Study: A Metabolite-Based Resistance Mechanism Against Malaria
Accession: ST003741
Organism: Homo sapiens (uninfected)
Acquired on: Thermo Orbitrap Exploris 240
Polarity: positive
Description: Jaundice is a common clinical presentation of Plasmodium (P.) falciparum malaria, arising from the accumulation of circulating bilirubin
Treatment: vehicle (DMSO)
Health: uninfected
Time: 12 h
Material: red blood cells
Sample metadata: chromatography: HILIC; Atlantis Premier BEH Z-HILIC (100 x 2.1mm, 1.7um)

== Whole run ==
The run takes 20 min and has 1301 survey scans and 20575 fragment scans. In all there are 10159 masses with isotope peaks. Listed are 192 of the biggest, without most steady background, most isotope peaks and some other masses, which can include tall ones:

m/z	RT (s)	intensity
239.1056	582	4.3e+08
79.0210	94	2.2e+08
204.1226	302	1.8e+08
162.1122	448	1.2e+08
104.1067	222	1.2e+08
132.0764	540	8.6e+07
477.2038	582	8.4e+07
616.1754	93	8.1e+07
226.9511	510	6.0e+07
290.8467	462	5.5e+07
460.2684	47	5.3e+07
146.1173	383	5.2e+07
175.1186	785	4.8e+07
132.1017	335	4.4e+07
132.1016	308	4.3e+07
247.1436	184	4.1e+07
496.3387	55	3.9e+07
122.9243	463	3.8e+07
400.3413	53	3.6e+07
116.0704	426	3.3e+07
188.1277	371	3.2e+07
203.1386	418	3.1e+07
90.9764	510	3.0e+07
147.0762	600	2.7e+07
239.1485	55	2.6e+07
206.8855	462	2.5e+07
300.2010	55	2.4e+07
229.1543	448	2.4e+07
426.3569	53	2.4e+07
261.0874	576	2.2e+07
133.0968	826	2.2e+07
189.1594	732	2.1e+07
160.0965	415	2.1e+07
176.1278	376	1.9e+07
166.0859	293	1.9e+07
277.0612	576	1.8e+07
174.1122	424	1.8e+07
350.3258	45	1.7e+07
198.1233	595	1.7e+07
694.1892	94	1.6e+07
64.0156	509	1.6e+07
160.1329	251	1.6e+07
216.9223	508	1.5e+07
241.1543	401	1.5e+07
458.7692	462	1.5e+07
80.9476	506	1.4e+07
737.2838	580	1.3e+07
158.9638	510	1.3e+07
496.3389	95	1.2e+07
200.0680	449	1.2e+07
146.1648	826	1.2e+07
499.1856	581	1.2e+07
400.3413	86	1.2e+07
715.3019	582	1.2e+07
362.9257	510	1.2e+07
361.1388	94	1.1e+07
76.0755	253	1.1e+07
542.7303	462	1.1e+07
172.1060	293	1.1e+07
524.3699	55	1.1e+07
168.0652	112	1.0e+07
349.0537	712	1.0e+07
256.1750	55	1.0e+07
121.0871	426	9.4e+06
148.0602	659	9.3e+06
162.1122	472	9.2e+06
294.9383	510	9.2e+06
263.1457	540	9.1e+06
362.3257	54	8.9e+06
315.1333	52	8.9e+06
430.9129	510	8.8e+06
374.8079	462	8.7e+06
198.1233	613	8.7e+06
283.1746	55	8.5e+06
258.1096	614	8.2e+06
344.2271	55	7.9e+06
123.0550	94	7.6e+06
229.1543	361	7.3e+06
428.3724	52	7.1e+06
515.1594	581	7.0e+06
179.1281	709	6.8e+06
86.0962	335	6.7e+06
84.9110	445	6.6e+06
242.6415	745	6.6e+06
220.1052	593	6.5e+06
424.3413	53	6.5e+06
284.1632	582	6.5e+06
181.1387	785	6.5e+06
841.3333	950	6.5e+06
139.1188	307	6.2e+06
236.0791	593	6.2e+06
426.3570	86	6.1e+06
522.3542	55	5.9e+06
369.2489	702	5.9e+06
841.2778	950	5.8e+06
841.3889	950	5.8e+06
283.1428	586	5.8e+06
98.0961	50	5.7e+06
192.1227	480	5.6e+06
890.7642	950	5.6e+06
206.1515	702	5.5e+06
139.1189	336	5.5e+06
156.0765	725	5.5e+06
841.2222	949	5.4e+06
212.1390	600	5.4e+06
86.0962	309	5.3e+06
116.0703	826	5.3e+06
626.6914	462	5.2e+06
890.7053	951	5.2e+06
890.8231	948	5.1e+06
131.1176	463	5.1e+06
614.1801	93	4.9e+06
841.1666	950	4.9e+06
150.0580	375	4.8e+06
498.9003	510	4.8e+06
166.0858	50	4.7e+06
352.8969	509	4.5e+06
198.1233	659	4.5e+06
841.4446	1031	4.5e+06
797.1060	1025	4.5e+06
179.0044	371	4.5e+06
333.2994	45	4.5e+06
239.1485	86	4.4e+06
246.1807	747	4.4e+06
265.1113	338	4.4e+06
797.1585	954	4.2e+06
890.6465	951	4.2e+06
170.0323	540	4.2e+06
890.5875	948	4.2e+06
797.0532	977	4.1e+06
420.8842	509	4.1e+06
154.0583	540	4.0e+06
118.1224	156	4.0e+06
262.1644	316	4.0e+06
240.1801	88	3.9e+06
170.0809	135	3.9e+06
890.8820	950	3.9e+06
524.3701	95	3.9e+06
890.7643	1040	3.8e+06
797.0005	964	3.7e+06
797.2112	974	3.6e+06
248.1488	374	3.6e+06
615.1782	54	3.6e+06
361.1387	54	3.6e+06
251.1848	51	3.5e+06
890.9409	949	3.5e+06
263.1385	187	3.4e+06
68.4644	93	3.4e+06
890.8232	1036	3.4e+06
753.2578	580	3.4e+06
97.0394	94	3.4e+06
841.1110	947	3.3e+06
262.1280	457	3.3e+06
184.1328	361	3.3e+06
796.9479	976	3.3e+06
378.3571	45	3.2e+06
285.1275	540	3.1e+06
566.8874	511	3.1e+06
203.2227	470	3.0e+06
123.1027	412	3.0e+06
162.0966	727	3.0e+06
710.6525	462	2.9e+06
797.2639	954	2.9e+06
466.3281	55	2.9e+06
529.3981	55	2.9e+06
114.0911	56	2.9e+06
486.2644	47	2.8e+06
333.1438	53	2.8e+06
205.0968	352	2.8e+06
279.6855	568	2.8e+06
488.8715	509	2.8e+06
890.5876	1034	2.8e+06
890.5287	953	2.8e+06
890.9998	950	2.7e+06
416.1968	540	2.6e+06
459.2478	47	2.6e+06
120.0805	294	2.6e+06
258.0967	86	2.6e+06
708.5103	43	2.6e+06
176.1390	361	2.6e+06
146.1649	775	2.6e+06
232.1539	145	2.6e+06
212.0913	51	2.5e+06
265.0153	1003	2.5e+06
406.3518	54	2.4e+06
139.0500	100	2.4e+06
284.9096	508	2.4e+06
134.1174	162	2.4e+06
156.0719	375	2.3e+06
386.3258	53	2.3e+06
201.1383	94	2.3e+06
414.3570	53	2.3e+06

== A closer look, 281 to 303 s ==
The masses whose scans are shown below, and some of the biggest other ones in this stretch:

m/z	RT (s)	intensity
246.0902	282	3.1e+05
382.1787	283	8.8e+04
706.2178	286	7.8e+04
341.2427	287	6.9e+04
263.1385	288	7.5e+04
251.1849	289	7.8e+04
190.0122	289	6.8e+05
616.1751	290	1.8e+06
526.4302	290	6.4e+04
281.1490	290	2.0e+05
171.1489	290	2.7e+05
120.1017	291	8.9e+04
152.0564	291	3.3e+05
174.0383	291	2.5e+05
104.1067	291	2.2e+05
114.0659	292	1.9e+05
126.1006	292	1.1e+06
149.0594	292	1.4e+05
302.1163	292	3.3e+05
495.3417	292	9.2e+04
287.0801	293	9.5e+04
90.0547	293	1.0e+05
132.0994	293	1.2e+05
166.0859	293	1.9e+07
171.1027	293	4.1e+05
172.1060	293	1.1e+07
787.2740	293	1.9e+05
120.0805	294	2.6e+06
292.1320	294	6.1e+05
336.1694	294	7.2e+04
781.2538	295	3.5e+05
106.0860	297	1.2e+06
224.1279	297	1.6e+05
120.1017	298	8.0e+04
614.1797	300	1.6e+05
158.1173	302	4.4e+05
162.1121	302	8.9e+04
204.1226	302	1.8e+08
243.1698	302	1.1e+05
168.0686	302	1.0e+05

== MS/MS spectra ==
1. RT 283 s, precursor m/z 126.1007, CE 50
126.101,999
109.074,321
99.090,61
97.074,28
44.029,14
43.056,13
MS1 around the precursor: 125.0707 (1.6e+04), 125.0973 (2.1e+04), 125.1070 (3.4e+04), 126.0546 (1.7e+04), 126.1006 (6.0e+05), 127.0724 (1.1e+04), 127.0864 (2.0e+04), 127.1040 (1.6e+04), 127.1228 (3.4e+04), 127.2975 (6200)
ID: Neutral losses: NH3 to 109.074, HCN to 99.090. Formula: undetermined. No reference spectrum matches.

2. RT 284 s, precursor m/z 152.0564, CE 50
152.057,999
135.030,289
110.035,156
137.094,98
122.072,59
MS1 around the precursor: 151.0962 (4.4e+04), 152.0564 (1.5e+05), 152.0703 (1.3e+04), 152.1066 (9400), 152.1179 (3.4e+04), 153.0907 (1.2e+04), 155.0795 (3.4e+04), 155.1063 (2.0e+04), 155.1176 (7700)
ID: The ion is C5H6N5O+.
Fragment ions: 110.035 C4H4N3O+ (CH2N2 lost); 135.030 C5H3N4O+ (NH3 lost); 152.057 C5H6N5O+ precursor

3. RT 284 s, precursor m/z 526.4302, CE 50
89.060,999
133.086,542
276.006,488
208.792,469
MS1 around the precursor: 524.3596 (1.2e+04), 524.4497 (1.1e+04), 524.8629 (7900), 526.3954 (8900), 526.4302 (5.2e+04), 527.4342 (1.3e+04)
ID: Best ion formula, uncertain: C27H60NO8+. This scan alone may not settle the call.

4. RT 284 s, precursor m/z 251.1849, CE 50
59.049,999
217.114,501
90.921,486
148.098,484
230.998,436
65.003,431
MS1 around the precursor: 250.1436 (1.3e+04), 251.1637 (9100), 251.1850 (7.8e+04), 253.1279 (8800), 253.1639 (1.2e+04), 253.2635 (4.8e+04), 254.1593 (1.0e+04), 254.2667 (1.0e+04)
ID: The ion is C12H27O5+. This scan alone may not settle the call.

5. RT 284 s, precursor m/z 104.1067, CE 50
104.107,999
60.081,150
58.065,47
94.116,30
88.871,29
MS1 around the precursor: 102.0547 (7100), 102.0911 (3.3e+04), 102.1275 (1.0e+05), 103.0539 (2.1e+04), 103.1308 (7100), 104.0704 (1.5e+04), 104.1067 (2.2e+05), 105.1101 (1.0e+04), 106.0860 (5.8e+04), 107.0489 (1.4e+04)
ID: The ion is C5H14NO+. Likely class: Organonitrogen compounds.
Fragment ions: 58.065 C3H8N+ (C2H6O lost); 60.081 C3H10N+ (C2H4O lost); 104.107 C5H14NO+ precursor

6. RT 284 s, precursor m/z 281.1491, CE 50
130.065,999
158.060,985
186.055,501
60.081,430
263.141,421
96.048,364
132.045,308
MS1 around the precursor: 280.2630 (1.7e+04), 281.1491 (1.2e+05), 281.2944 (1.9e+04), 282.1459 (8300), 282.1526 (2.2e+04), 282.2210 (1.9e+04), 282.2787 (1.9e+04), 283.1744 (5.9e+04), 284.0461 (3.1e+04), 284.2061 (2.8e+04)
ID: Best ion formula, uncertain: C14H21N2O4+. This ion alone may not settle the call.
Fragment ions: 60.081 C3H10N+; 130.065 C9H8N+ (C5H13NO4 lost); 132.045 C8H6NO+ (C6H15NO3 lost); 186.055 C11H8NO2+

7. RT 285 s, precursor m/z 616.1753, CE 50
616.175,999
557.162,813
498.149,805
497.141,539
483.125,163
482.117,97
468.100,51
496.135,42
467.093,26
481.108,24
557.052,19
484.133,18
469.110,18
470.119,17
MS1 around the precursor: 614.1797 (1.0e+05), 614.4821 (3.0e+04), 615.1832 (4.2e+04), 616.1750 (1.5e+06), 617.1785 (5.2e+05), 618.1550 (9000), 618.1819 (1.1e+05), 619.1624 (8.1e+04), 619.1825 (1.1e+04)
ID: Ranked ion formulas (unconfirmed): C24H36NNaO14P+ 0.14. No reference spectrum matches.

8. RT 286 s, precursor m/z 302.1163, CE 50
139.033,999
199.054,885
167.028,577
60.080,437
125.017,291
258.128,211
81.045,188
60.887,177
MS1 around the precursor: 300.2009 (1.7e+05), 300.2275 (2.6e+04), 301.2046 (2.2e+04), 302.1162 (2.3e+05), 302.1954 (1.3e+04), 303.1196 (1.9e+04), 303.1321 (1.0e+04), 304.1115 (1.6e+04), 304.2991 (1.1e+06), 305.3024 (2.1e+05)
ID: Likely formula C12H19N3O4S ([M+H]+, ion C12H20N3O4S+).
Possible structures for C12H19N3O4S [M+H]+ (probability): COC(=O)CSc1ncc(CC(C(=O)[O-])[N+](C)(C)C)[nH]1 (in silico) (20%); other (80%)
Fragment ions: 60.080 C3H10N+; 81.045 C4H5N2+; 125.017 C5H5N2S+ (C7H15NO4 lost); 139.033 C6H7N2S+ (C6H13NO4 lost); 167.028 C7H7N2OS+ (C5H13NO3 lost); 258.128 C11H20N3O2S+ (CO2 lost)

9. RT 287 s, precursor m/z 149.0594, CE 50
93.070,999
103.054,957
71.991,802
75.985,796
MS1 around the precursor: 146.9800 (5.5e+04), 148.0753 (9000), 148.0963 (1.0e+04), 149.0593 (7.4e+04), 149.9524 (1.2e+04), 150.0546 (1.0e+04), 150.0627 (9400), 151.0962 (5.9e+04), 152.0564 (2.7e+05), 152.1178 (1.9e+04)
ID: Likely formula C9H8O2 ([M+H]+, ion C9H9O2+).
Possible structures for C9H8O2 [M+H]+ (probability): 5-methylidene-6,7-dihydro-1-benzofuran-4-one, C=C1CCc2occc2C1=O (10%); 7-methyl-1-benzofuran-3-ol, Cc1cccc2c(O)coc12 (4%); 1,7-dihydrocyclohepta[c]furan-3-one, O=C1OCC2=CCC=CC=C12 (4%); other (82%)
Fragment ions: 93.070 C7H9+ (C2O2 lost); 103.054 C8H7+ (CH2O2 lost)

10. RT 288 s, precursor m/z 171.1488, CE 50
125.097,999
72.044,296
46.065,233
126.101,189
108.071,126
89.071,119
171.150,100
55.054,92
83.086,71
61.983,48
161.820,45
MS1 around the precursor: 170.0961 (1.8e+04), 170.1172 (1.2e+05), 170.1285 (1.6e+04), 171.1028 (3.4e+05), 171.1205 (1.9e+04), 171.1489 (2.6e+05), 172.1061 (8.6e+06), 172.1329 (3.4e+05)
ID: Best ion formula, uncertain: C9H19N2O+. This scan alone may not settle the call. The spectrum may be mixed.

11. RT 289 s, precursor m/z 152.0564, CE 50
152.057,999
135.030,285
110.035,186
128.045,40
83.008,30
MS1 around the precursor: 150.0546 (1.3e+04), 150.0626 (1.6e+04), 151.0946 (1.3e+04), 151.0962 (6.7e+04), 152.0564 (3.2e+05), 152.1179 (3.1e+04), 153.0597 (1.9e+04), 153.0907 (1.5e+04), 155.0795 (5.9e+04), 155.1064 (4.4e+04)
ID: The ion is C5H6N5O+. Likely class: Imidazopyrimidines.
Fragment ions: 110.035 C4H4N3O+ (CH2N2 lost); 135.030 C5H3N4O+ (NH3 lost); 152.057 C5H6N5O+ precursor

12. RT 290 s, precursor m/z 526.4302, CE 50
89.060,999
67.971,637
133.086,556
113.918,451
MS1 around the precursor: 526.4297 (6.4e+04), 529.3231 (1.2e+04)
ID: Best ion formula, uncertain: C27H60NO8+.

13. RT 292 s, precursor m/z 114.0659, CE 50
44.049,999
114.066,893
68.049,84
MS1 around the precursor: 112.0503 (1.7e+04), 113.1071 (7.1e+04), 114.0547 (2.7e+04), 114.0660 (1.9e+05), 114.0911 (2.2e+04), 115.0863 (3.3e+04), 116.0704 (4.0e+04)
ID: Likely formula C4H7N3O ([M+H]+, ion C4H8N3O+).
Possible structures for C4H7N3O [M+H]+ (probability): Creatinine, CN1CC(=O)NC1=N (41%); other (59%)
Fragment ions: 44.049 C2H6N+ (C2H2N2O lost); 114.066 C4H8N3O+ precursor

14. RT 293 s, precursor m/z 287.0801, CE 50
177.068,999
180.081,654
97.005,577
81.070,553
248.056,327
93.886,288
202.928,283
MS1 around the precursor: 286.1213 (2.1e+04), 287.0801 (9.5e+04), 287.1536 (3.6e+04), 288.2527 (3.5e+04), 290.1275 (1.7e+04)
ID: Best ion formula, uncertain: C9H21O6P2+. This scan alone may not settle the call.

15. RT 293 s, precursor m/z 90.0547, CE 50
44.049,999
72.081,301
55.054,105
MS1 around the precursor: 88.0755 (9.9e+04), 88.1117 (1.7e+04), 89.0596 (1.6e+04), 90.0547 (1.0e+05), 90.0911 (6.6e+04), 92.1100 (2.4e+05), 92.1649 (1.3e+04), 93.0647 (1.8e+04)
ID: Likely formula C3H7NO2 ([M+H]+, ion C3H8NO2+).
Fragment ions: 44.049 C2H6N+ (CH2O2 lost)

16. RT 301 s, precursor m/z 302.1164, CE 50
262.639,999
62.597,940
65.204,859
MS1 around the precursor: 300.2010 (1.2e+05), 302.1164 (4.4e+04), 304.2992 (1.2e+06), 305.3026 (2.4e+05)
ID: Best ion formula, uncertain: C12H20N3O4S+. This scan alone may not settle the call. Much of the strong signal is not assigned to this ion.

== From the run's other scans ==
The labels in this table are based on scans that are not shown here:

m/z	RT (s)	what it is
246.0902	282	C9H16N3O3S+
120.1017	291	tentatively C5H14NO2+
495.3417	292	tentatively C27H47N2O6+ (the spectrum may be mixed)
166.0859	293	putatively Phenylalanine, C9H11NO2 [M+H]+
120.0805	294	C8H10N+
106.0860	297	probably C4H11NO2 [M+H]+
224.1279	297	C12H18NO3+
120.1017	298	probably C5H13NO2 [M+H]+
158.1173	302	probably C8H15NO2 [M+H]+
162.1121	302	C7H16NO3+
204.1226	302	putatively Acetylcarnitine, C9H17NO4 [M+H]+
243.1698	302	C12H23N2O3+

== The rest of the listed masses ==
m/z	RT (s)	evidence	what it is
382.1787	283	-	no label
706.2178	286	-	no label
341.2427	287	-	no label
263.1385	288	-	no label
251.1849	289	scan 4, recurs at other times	probably C12H27O5+ (perhaps background, or a peak's tail)
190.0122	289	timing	probably [M+K]+ of the molecule that gives 152.0564 (C5H5N5O)
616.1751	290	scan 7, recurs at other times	no label (perhaps background, or a peak's tail)
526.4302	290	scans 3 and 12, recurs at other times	tentatively C27H60NO8+ (perhaps background, or a peak's tail)
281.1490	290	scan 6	tentatively C14H21N2O4+
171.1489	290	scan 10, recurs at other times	tentatively C9H19N2O+ (the spectrum may be mixed) (perhaps background, or a peak's tail)
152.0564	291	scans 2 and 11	C5H6N5O+, which with 174.0383 and 190.0122 fits [M+H]+ of C5H5N5O
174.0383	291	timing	probably [M+Na]+ of the molecule that gives 152.0564 (C5H5N5O)
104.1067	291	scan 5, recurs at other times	C5H14NO+ (perhaps background, or a peak's tail)
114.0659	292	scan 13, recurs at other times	probably C4H7N3O [M+H]+ (perhaps background, or a peak's tail)
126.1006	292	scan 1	no label
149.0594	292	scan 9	probably C9H8O2 [M+H]+
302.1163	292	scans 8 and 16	probably C12H19N3O4S [M+H]+
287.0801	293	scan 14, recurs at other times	tentatively C9H21O6P2+ (perhaps background, or a peak's tail)
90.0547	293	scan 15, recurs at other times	probably C3H7NO2 [M+H]+ (perhaps background, or a peak's tail)
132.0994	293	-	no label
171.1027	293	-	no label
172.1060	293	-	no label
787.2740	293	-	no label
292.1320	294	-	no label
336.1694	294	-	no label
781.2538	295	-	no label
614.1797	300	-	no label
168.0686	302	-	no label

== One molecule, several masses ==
- At 291 s, 3 masses probably come from one molecule, C5H5N5O: 152.0564 [M+H]+, 174.0383 [M+Na]+ and 190.0122 [M+K]+.